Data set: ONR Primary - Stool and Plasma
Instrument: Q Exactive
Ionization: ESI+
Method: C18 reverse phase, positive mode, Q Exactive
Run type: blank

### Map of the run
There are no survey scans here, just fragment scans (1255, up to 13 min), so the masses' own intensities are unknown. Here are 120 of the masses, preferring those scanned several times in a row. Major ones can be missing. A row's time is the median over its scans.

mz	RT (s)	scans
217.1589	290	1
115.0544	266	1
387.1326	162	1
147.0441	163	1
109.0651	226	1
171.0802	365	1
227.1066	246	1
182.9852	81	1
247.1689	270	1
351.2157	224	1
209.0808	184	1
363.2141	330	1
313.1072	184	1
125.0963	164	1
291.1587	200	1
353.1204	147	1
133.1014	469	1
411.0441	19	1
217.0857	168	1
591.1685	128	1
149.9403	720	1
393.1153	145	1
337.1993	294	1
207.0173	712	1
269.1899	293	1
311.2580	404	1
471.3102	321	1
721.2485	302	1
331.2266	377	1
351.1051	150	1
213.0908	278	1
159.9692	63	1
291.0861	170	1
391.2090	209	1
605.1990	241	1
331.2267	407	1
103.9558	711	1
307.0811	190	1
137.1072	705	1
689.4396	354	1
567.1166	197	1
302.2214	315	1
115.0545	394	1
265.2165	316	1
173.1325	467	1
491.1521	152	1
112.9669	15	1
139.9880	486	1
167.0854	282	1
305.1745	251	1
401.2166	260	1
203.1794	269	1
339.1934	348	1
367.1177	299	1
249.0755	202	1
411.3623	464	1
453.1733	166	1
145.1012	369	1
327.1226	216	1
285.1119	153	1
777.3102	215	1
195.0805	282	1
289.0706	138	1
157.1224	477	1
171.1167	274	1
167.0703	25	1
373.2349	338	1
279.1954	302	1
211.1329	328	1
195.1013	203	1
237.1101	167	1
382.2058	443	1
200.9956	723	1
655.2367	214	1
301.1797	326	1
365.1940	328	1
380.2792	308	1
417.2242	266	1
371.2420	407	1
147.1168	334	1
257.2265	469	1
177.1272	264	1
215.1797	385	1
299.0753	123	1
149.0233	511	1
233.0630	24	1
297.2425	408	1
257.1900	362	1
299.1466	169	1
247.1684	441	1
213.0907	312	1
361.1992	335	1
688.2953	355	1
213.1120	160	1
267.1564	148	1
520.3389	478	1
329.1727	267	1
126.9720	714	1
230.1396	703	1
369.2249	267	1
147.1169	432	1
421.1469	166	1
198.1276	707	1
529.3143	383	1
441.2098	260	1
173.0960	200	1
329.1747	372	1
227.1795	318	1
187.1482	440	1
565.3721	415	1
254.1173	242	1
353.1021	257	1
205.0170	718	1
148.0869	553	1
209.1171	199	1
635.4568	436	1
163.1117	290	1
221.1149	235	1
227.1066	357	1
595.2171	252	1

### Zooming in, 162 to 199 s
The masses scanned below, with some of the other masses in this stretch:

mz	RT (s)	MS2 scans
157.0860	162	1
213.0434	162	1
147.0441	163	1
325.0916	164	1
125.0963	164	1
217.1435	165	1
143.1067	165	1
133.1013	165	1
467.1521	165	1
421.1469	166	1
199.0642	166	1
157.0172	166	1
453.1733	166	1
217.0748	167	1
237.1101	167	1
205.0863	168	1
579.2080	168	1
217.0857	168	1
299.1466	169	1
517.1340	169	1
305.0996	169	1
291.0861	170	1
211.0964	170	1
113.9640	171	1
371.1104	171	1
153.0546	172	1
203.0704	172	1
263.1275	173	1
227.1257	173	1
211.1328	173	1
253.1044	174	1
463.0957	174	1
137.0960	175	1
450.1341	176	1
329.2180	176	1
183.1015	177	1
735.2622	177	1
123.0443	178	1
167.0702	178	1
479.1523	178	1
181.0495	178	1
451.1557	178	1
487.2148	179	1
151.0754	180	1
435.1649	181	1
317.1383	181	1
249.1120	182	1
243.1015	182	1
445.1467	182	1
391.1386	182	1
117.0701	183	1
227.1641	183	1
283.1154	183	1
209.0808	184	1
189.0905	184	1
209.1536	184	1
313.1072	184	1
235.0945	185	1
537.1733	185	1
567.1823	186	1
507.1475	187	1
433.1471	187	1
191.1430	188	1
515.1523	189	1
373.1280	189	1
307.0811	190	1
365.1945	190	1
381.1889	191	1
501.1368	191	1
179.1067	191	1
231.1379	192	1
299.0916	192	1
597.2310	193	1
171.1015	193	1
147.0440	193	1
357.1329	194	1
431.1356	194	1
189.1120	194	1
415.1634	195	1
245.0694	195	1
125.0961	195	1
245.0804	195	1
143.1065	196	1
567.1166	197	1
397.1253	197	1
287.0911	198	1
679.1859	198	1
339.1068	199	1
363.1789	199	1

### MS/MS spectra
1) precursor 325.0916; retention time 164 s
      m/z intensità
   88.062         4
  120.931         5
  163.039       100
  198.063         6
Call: Best ion formula, uncertain: C15H17O8+. Confidence 0.88.
Possible structures for C15H18O9 [M+H-H2O]+ (probability):
  Caffeic acid hexoside, O=C(C=Cc1ccc(O)c(O)c1)OC1OC(CO)C(O)C(O)C1O 10%
  none of these 90%
Assigned peaks:
  m/z 163.039 C9H7O3+

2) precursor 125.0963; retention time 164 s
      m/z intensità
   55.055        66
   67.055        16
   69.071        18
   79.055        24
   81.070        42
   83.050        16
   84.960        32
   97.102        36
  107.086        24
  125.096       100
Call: Composition C8H13O+; not identified further. May be an in-source fragment. Confidence 1.00.
Assigned peaks:
  m/z 55.055 C4H7+ (loss of C4H6O)
  m/z 67.055 C5H7+ (loss of C3H6O)
  m/z 69.071 C5H9+ (loss of C3H4O)
  m/z 79.055 C6H7+ (loss of C2H6O)
  m/z 81.070 C6H9+ (loss of C2H4O)
  m/z 83.050 C5H7O+ (loss of C3H6)
  m/z 97.102 C7H13+ (loss of CO)
  m/z 107.086 C8H11+ (loss of H2O)
  m/z 125.096 precursor

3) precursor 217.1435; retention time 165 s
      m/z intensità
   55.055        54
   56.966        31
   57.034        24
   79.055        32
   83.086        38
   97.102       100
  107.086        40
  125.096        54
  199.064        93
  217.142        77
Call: A weak lead: MG 8:0;O, C11H22O5, [M+H-H2O]+. Confidence 0.73.
Assigned peaks:
  m/z 55.055 C4H7+
  m/z 57.034 C3H5O+
  m/z 79.055 C6H7+
  m/z 83.086 C6H11+
  m/z 97.102 C7H13+
  m/z 107.086 C8H11+
  m/z 125.096 C8H13O+ (loss of C3H8O3)
  m/z 217.142 precursor

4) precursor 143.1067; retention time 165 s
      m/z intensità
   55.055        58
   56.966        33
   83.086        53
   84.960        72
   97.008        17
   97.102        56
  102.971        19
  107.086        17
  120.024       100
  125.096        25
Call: Likely formula C8H14O2 ([M+H]+, ion C8H15O2+).

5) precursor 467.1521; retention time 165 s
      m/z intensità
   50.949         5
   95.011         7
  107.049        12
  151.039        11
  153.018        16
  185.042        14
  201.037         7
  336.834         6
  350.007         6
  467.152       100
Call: Best ion formula, uncertain: C20H28NaO11+. Confidence 0.74.
Possible structures for C20H28O11 [M+Na]+ (probability):
  COC1OC2COC(c3ccccc3)OC2C(OC2OC(CO)C(O)C(O)C2O)C1O 8%
  CC(=O)OC(C(=O)OCc1ccc(OC2OC(CO)C(O)C(O)C2O)cc1)C(C)(C)O 4%
  none of these 88%
Assigned peaks:
  m/z 95.011 C3H4NaO2+
  m/z 107.049 C7H7O+
  m/z 151.039 C8H7O3+
  m/z 153.018 C7H5O4+
  m/z 185.042 C6H10NaO5+
  m/z 201.037 C6H10NaO6+
  m/z 467.152 precursor

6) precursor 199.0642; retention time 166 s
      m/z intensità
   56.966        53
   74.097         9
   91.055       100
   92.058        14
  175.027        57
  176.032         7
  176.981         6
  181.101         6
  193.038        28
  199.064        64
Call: Probably not a sample metabolite as such: calcium adduct ion, CaC8H15O3+. Confidence 0.58.

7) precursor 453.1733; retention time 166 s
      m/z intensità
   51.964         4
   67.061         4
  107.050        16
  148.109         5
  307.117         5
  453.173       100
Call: Best ion formula, uncertain: C20H30NaO10+. Confidence 0.50.
Assigned peaks:
  m/z 107.050 C7H7O+
  m/z 307.117 C14H20NaO6+
  m/z 453.173 precursor

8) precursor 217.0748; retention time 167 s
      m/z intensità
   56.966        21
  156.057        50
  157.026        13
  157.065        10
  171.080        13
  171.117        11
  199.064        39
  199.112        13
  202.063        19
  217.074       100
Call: Losses from the precursor: H2O to 199.064. No confident formula. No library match.

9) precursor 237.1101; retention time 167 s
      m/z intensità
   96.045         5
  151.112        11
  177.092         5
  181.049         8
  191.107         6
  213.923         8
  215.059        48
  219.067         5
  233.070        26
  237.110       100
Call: Best ion formula, uncertain: C11H18NaO4+. This ion alone may not settle the call.

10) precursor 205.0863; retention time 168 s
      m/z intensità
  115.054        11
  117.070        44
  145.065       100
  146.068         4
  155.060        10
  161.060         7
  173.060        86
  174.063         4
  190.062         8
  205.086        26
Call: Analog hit: Sinapyl alcohol | COc1cc(C=CCO)cc(OC)c1O | [M+H-H2O]+ | delta +12.0000 | +C. Ion formula C12H13O3+. The scaffold is a hypothesis.
Assigned peaks:
  m/z 115.054 C9H7+ (loss of C3H6O3)
  m/z 117.070 C9H9+ (loss of C3H4O3)
  m/z 145.065 C10H9O+ (loss of C2H4O2)
  m/z 161.060 C10H9O2+ (loss of C2H4O)
  m/z 173.060 C11H9O2+ (loss of CH4O)
  m/z 205.086 precursor

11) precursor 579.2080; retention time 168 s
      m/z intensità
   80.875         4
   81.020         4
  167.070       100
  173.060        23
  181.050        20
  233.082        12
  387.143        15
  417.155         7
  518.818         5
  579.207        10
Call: Composition C28H35O13+; not identified further. Confidence 1.00.
Possible structures for C28H36O14 [M+H-H2O]+ (probability):
  COc1cc(C2OCC3(OC4OC(CO)C(O)C(O)C4O)C(c4cc(OC)c(O)c(OC)c4)OCC23)cc(OC)c1O 15%
  none of these 85%
Assigned peaks:
  m/z 167.070 C9H11O3+
  m/z 173.060 C11H9O2+
  m/z 181.050 C9H9O4+
  m/z 233.082 C13H13O4+
  m/z 417.155 C22H25O8+
  m/z 579.207 precursor

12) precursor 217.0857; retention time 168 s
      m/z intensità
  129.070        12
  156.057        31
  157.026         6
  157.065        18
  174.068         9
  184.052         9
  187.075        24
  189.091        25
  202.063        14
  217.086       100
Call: Composition C13H13O3+; not identified further. Confidence 1.00.
Assigned peaks:
  m/z 129.070 C10H9+ (loss of C3H4O3)
  m/z 156.057 C11H8O+•
  m/z 157.065 C11H9O+ (loss of C2H4O2)
  m/z 174.068 C11H10O2+•
  m/z 184.052 C12H8O2+•
  m/z 187.075 C12H11O2+ (loss of CH2O)
  m/z 189.091 C12H13O2+ (loss of CO)
  m/z 202.063 C12H10O3+•
  m/z 217.086 precursor

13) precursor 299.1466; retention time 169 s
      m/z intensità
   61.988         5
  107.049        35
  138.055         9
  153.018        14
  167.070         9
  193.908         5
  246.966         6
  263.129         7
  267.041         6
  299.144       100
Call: By mass alone: 138.055 C7H8NO2+, 107.049 C7H7O+. No confident formula. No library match.

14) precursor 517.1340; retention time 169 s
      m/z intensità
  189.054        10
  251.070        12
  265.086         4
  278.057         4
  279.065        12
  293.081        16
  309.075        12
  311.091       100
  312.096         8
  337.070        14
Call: Composition C25H25O12+; not identified further. Confidence 0.98.
Assigned peaks:
  m/z 189.054 C11H9O3+
  m/z 251.070 C16H11O3+
  m/z 265.086 C17H13O3+
  m/z 279.065 C17H11O4+
  m/z 293.081 C18H13O4+
  m/z 309.075 C18H13O5+
  m/z 311.091 C18H15O5+
  m/z 337.070 C19H13O6+

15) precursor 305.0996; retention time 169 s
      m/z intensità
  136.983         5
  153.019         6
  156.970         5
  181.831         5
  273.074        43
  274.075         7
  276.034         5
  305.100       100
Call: Best ion formula, uncertain: C14H18NaO6+. Confidence 0.71.
Assigned peaks:
  m/z 153.019 C7H5O4+
  m/z 273.074 C13H14NaO5+ (loss of CH4O)
  m/z 305.100 precursor

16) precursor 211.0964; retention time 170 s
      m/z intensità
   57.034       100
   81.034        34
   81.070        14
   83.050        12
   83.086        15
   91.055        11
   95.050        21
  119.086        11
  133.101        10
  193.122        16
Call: Likely formula C11H14O4 ([M+H]+, ion C11H15O4+). Confidence 0.81.
Assigned peaks:
  m/z 57.034 C3H5O+
  m/z 81.034 C5H5O+
  m/z 81.070 C6H9+
  m/z 83.050 C5H7O+
  m/z 83.086 C6H11+
  m/z 91.055 C7H7+
  m/z 95.050 C6H7O+
  m/z 119.086 C9H11+ (loss of C2H4O4)
  m/z 133.101 C10H13+ (loss of CH2O4)

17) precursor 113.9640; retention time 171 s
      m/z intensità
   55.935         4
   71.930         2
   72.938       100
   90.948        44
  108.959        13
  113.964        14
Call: Probably not a sample metabolite as such: iron adduct ion, FeC2H4NO+. Confidence 0.97.

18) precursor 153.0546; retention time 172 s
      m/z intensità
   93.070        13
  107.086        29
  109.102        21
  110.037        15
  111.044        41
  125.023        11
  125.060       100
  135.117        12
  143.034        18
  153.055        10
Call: Likely formula C8H8O3 ([M+H]+, ion C8H9O3+). Confidence 0.72.
Possible structures for C8H8O3 [M+H]+ (probability):
  Vanillin, COc1cc(C=O)ccc1O 10%
  none of these 90%
Assigned peaks:
  m/z 110.037 C6H6O2+•
  m/z 111.044 C6H7O2+ (loss of C2H2O)
  m/z 125.023 C6H5O3+ (loss of C2H4)
  m/z 125.060 C7H9O2+ (loss of CO)
  m/z 153.055 precursor

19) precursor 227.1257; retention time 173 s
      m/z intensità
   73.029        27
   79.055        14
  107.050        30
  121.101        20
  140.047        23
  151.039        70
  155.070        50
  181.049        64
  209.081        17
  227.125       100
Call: By mass alone: 155.070 C8H11O3+. No confident formula. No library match.

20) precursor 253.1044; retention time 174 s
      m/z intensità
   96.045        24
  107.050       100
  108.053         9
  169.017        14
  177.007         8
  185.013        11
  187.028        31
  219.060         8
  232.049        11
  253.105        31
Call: Best ion formula, uncertain: C11H18NaO5+. This ion alone may not settle the call. Confidence 0.53.
Assigned peaks:
  m/z 107.050 C7H7O+
  m/z 253.105 precursor

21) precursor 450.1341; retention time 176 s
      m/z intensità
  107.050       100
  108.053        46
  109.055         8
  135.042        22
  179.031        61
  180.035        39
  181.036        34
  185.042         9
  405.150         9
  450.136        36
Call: By mass alone: 107.050 C7H7O+. No confident formula. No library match.

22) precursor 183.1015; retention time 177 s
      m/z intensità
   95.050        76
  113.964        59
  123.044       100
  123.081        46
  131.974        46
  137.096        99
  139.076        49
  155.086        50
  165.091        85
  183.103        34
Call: Composition C10H15O3+; not identified further. Confidence 1.00.
Assigned peaks:
  m/z 95.050 C6H7O+ (loss of C4H8O2)
  m/z 123.044 C7H7O2+ (loss of C3H8O)
  m/z 123.081 C8H11O+ (loss of C2H4O2)
  m/z 137.096 C9H13O+ (loss of CH2O2)
  m/z 139.076 C8H11O2+ (loss of C2H4O)
  m/z 165.091 C10H13O2+ (loss of H2O)
  m/z 183.103 precursor

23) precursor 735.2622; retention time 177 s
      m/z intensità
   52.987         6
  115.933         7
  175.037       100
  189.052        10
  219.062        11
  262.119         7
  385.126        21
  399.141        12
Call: Best ion formula, uncertain: C37H44NaO14+. Confidence 0.66.
Possible structures for C37H44O14 [M+Na]+ (probability):
  COc1cc(C(O)C(CO)Oc2ccc(C(O)C(CO)Oc3ccc(C(O)C(CO)c4ccc(O)c(OC)c4)cc3OC)cc2OC)ccc1O 13%
  none of these 87%
Assigned peaks:
  m/z 175.037 C8H8NaO3+
  m/z 189.052 C9H10NaO3+
  m/z 385.126 C19H22NaO7+
  m/z 399.141 C20H24NaO7+

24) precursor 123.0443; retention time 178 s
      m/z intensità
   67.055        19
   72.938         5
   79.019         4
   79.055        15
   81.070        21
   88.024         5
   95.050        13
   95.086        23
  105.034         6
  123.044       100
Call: Likely formula C7H6O2 ([M+H]+, ion C7H7O2+).

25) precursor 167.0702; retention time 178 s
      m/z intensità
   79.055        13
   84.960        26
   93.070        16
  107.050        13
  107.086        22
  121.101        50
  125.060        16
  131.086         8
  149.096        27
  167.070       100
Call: Likely formula C9H10O3 ([M+H]+, ion C9H11O3+).

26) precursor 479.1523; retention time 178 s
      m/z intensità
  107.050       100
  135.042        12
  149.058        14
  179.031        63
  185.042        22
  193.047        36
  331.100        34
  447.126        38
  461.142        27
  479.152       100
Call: Likely formula C21H28O11 ([M+Na]+, ion C21H28NaO11+). Confidence 0.99.
Assigned peaks:
  m/z 107.050 C7H7O+
  m/z 135.042 C6H8NaO2+
  m/z 149.058 C7H10NaO2+
  m/z 179.031 C7H8NaO4+
  m/z 185.042 C6H10NaO5+
  m/z 193.047 C8H10NaO4+
  m/z 331.100 C12H20NaO9+
  m/z 447.126 C20H24NaO10+ (loss of CH4O)
  m/z 461.142 C21H26NaO10+ (loss of H2O)
  m/z 479.152 precursor

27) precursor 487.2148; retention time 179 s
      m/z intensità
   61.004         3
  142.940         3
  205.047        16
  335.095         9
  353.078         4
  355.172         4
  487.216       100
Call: Best ion formula, uncertain: C21H36NaO11+. Confidence 0.75.
Possible structures for C21H36O11 [M+Na]+ (probability):
  C=CC1(C)CCC(C(C)(C)OC2OC(COC3OCC(O)(CO)C3O)C(O)C(O)C2O)O1 9%
  CC1(C)C2CC(OC3OC(CO)C(OC4OCC(O)(CO)C4O)C(O)C3O)C1(C)CC2O 4%
  CC1(C)C2CC(OC3OC(COC4OCC(O)(CO)C4O)C(O)C(O)C3O)C1(C)CC2O 4%
  none of these 83%
Assigned peaks:
  m/z 205.047 C9H10NaO4+
  m/z 335.095 C11H20NaO10+
  m/z 355.172 C16H28NaO7+
  m/z 487.216 precursor

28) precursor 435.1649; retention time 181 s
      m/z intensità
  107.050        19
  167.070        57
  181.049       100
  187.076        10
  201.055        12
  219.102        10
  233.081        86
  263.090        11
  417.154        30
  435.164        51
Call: Likely formula C22H26O9 ([M+H]+, ion C22H27O9+). Confidence 0.95.
Possible structures for C22H26O9 [M+H]+ (probability):
  Ciwujiatone, COc1cc(C(=O)C2COC(c3cc(OC)c(O)c(OC)c3)C2CO)cc(OC)c1O 45%
  none of these 55%
Assigned peaks:
  m/z 107.050 C7H7O+
  m/z 167.070 C9H11O3+
  m/z 181.049 C9H9O4+
  m/z 187.076 C12H11O2+
  m/z 201.055 C12H9O3+
  m/z 219.102 C13H15O3+
  m/z 233.081 C13H13O4+
  m/z 417.154 C22H25O8+ (loss of H2O)
  m/z 435.164 precursor

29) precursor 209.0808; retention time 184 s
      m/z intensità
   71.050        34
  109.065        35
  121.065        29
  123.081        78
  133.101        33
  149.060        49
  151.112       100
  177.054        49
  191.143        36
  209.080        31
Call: Composition C11H13O4+; not identified further. Confidence 1.00.
Assigned peaks:
  m/z 71.050 C4H7O+
  m/z 109.065 C7H9O+
  m/z 121.065 C8H9O+ (loss of C3H4O3)
  m/z 123.081 C8H11O+ (loss of C3H2O3)
  m/z 149.060 C9H9O2+ (loss of C2H4O2)
  m/z 177.054 C10H9O3+ (loss of CH4O)
  m/z 209.080 precursor

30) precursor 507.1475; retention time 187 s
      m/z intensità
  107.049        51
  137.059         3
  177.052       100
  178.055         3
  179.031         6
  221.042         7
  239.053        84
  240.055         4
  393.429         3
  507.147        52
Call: Likely formula C22H28O12 ([M+Na]+, ion C22H28NaO12+). Confidence 0.99.
Assigned peaks:
  m/z 107.049 C7H7O+
  m/z 177.052 C8H10NaO3+
  m/z 179.031 C7H8NaO4+
  m/z 221.042 C9H10NaO5+
  m/z 239.053 C9H12NaO6+
  m/z 507.147 precursor

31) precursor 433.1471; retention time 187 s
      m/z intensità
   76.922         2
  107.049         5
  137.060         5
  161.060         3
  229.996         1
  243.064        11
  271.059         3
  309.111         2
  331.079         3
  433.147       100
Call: Best ion formula, uncertain: C20H26NaO9+.

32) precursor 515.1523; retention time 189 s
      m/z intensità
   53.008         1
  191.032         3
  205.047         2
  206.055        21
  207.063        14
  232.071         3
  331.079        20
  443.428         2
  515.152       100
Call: Likely formula C24H28O11 ([M+Na]+, ion C24H28NaO11+). Confidence 0.96.
Possible structures for C24H28O11 [M+Na]+ (probability):
  COc1cc(CO)cc(OC)c1OC1OC(COC(=O)C=Cc2ccc(O)cc2)C(O)C(O)C1O (in silico) 11%
  COc1cc(OC)c(OC2OC(COC(=O)C=Cc3ccc(O)cc3)C(O)C(O)C2O)c(OC)c1 (in silico) 5%
  COc1cc(OC2OC(COC(=O)C=Cc3ccc(O)cc3)C(O)C(O)C2O)cc(OC)c1OC (in silico) 4%
  none of these 80%
Assigned peaks:
  m/z 191.032 C8H8NaO4+
  m/z 205.047 C9H10NaO4+
  m/z 206.055 C9H11NaO4+•
  m/z 207.063 C9H12NaO4+
  m/z 232.071 C11H13NaO4+•
  m/z 331.079 C15H16NaO7+
  m/z 515.152 precursor

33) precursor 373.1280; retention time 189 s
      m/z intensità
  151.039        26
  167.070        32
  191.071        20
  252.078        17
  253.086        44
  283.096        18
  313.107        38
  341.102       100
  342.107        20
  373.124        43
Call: Composition C20H21O7+; not identified further. Confidence 0.99.
Assigned peaks:
  m/z 151.039 C8H7O3+
  m/z 167.070 C9H11O3+
  m/z 191.071 C11H11O3+
  m/z 252.078 C16H12O3+•
  m/z 253.086 C16H13O3+
  m/z 313.107 C18H17O5+ (loss of C2H4O2)
  m/z 341.102 C19H17O6+ (loss of CH4O)
  m/z 373.124 precursor

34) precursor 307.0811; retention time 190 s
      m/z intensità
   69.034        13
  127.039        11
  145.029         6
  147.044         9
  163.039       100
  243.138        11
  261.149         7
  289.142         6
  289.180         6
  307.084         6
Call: Composition C15H15O7+; not identified further. Confidence 0.96.
Assigned peaks:
  m/z 69.034 C4H5O+
  m/z 127.039 C6H7O3+
  m/z 145.029 C9H5O2+
  m/z 147.044 C9H7O2+
  m/z 163.039 C9H7O3+
  m/z 307.084 precursor

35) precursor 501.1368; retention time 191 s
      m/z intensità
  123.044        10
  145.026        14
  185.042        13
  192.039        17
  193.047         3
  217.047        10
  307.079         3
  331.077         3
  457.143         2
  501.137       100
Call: Likely formula C23H26O11 ([M+Na]+, ion C23H26NaO11+). Confidence 0.98.
Possible structures for C23H26O11 [M+Na]+ (probability):
  COc1cc(C=CC(=O)OCc2ccc(OC3OC(CO)C(O)C(O)C3O)c(O)c2)ccc1O (in silico) 11%
  none of these 89%
Assigned peaks:
  m/z 123.044 C7H7O2+
  m/z 145.026 C7H6NaO2+
  m/z 185.042 C6H10NaO5+
  m/z 192.039 C8H9NaO4+•
  m/z 193.047 C8H10NaO4+
  m/z 217.047 C10H10NaO4+
  m/z 307.079 C13H16NaO7+
  m/z 501.137 precursor

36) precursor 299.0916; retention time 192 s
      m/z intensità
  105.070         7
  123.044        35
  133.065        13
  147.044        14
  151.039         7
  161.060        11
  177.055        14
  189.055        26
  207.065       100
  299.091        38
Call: Likely formula C17H14O5 ([M+H]+, ion C17H15O5+). Confidence 0.82.
Possible structures for C17H14O5 [M+H]+ (probability):
  COc1ccc(C=C2COc3cc(O)ccc3C2=O)cc1O 7%
  COc1cc(C=C2COc3cc(O)ccc3C2=O)ccc1O 5%
  O=C1C(=Cc2ccc(O)c(O)c2)CCc2cc(O)c(O)cc21 5%
  none of these 83%
Assigned peaks:
  m/z 105.070 C8H9+
  m/z 123.044 C7H7O2+
  m/z 133.065 C9H9O+
  m/z 147.044 C9H7O2+
  m/z 151.039 C8H7O3+
  m/z 161.060 C10H9O2+
  m/z 177.055 C10H9O3+
  m/z 189.055 C11H9O3+
  m/z 207.065 C11H11O4+ (loss of C6H4O)
  m/z 299.091 precursor

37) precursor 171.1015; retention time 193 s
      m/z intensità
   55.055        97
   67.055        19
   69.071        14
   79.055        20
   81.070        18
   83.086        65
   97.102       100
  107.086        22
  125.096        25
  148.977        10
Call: Composition C9H15O3+; not identified further. Confidence 1.00. Class: Lactones.
Assigned peaks:
  m/z 55.055 C4H7+
  m/z 67.055 C5H7+
  m/z 69.071 C5H9+
  m/z 79.055 C6H7+ (loss of C3H8O3)
  m/z 81.070 C6H9+ (loss of C3H6O3)
  m/z 83.086 C6H11+ (loss of C3H4O3)
  m/z 97.102 C7H13+ (loss of C2H2O3)
  m/z 107.086 C8H11+ (loss of CH2O2 + H2O)
  m/z 125.096 C8H13O+ (loss of CH2O2)

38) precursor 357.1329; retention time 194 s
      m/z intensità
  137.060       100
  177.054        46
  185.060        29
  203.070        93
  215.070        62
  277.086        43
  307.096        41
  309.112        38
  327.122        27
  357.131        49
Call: Composition C20H21O6+; not identified further. Confidence 1.00.
Possible structures (probability):
  Balanophonin, COc1cc(C2Oc3c(OC)cc(C=CC=O)cc3C2CO)ccc1O as [M+H]+ 17%
  Erythro-Guaiacylglycerol-beta-coniferyl aldehyde ether, COc1cc(C(O)C(CO)Oc2ccc(C=CC=O)cc2OC)ccc1O as [M+H-H2O]+ 4%
  Pluviatilol, COc1cc(C2OCC3C(c4ccc5c(c4)OCO5)OCC23)ccc1O as [M+H]+ 3%
  none of these 76%
Assigned peaks:
  m/z 137.060 C8H9O2+
  m/z 177.054 C10H9O3+
  m/z 185.060 C12H9O2+
  m/z 203.070 C12H11O3+
  m/z 215.070 C13H11O3+
  m/z 277.086 C18H13O3+
  m/z 307.096 C19H15O4+
  m/z 309.112 C19H17O4+ (loss of CH4O2)
  m/z 327.122 C19H19O5+ (loss of CH2O)
  m/z 357.131 precursor

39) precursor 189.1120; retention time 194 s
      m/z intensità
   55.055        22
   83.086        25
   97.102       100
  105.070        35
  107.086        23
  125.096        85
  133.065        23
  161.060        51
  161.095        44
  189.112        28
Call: Composition C9H17O4+; not identified further. Confidence 1.00.
Assigned peaks:
  m/z 55.055 C4H7+
  m/z 83.086 C6H11+
  m/z 97.102 C7H13+ (loss of C2H4O4)
  m/z 105.070 C8H9+
  m/z 107.086 C8H11+
  m/z 125.096 C8H13O+ (loss of CH2O2 + H2O)
  m/z 189.112 precursor

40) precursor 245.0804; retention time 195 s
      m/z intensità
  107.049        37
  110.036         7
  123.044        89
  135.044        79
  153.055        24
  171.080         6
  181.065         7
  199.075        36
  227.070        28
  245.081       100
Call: Composition C14H13O4+; not identified further. Confidence 1.00.
Assigned peaks:
  m/z 107.049 C7H7O+
  m/z 123.044 C7H7O2+
  m/z 135.044 C8H7O2+
  m/z 153.055 C8H9O3+ (loss of C6H4O)
  m/z 171.080 C12H11O+ (loss of C2H2O3)
  m/z 181.065 C13H9O+ (loss of CH2O2 + H2O)
  m/z 199.075 C13H11O2+ (loss of CH2O2)
  m/z 227.070 C14H11O3+ (loss of H2O)
  m/z 245.081 precursor

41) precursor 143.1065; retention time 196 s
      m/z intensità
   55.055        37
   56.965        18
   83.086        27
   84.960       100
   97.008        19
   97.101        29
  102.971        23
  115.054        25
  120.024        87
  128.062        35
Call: Likely formula C8H14O2 ([M+H]+, ion C8H15O2+). Much of the strong signal is not assigned to this ion.

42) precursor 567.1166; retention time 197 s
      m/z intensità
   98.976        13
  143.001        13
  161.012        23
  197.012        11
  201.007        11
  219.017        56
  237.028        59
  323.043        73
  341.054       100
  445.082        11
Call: No confident formula. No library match.

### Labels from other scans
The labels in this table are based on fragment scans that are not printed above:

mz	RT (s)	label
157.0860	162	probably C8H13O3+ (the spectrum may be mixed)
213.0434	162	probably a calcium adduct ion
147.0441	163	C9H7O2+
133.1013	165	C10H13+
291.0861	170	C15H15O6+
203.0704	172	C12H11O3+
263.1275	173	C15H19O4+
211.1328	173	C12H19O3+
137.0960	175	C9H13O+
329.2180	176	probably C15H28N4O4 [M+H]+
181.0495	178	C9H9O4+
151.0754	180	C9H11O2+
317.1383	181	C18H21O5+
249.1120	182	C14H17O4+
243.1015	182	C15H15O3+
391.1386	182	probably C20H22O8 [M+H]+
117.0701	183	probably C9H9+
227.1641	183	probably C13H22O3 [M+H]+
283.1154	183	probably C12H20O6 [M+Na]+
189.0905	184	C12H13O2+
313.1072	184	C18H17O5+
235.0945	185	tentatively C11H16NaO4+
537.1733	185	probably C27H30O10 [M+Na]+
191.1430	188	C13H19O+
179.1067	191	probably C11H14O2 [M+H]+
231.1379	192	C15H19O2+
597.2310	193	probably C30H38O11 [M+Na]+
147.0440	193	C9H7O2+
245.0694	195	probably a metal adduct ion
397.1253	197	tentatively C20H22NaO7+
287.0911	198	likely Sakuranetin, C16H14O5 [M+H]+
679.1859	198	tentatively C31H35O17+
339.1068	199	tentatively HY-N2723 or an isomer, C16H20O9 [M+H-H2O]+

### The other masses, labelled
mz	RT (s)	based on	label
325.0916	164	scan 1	tentatively C15H17O8+
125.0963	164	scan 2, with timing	probably [M+H-H2O]+ of the molecule that gives 143.1067 (C8H14O2)
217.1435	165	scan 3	tentatively MG 8:0;O, C11H22O5 [M+H-H2O]+
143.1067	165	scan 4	probably C8H14O2 [M+H]+
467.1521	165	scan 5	tentatively C20H28NaO11+
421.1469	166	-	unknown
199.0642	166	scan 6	probably a calcium adduct ion
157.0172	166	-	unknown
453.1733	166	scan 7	tentatively C20H30NaO10+
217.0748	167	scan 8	unknown
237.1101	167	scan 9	tentatively C11H18NaO4+
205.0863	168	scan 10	C12H13O3+
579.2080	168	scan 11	C28H35O13+
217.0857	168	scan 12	C13H13O3+
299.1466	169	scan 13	unknown
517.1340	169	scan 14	C25H25O12+
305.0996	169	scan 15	tentatively C14H18NaO6+
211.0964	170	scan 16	probably C11H14O4 [M+H]+
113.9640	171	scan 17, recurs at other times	probably an iron adduct ion (perhaps background, or a peak's tail)
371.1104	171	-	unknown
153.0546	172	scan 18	probably C8H8O3 [M+H]+
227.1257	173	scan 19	unknown
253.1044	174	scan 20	tentatively C11H18NaO5+
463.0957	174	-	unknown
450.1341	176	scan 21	unknown
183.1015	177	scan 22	C10H15O3+
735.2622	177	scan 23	tentatively C37H44NaO14+
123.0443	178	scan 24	probably C7H6O2 [M+H]+
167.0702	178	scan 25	probably C9H10O3 [M+H]+
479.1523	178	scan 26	probably C21H28O11 [M+Na]+
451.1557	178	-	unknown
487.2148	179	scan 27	tentatively C21H36NaO11+
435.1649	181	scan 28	probably C22H26O9 [M+H]+
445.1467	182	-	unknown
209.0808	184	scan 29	C11H13O4+
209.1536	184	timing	probably [M+H-H2O]+ of the molecule that gives 227.1641 (C13H22O3)
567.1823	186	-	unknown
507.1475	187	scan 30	probably C22H28O12 [M+Na]+
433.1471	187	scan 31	tentatively C20H26NaO9+
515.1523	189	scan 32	probably C24H28O11 [M+Na]+
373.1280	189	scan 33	C20H21O7+
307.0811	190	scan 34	C15H15O7+
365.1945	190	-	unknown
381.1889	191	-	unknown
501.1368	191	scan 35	probably C23H26O11 [M+Na]+
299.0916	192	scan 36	probably C17H14O5 [M+H]+
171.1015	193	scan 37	C9H15O3+
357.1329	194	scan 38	C20H21O6+
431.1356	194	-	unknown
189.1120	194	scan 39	C9H17O4+
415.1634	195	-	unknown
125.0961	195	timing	probably [M+H-H2O]+ of the molecule that gives 143.1065 (C8H14O2)
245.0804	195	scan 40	C14H13O4+
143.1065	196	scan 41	probably C8H14O2 [M+H]+ (the spectrum may be mixed)
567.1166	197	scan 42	unknown
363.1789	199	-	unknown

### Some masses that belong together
- At 165 s, 2 masses probably come from one molecule, C8H14O2: 143.1067 [M+H]+ and 125.0963 [M+H-H2O]+.
- At 183 s, 2 masses probably come from one molecule, C13H22O3: 227.1641 [M+H]+ and 209.1536 [M+H-H2O]+.
- At 196 s, 2 masses probably come from one molecule, C8H14O2: 143.1065 [M+H]+ and 125.0961 [M+H-H2O]+.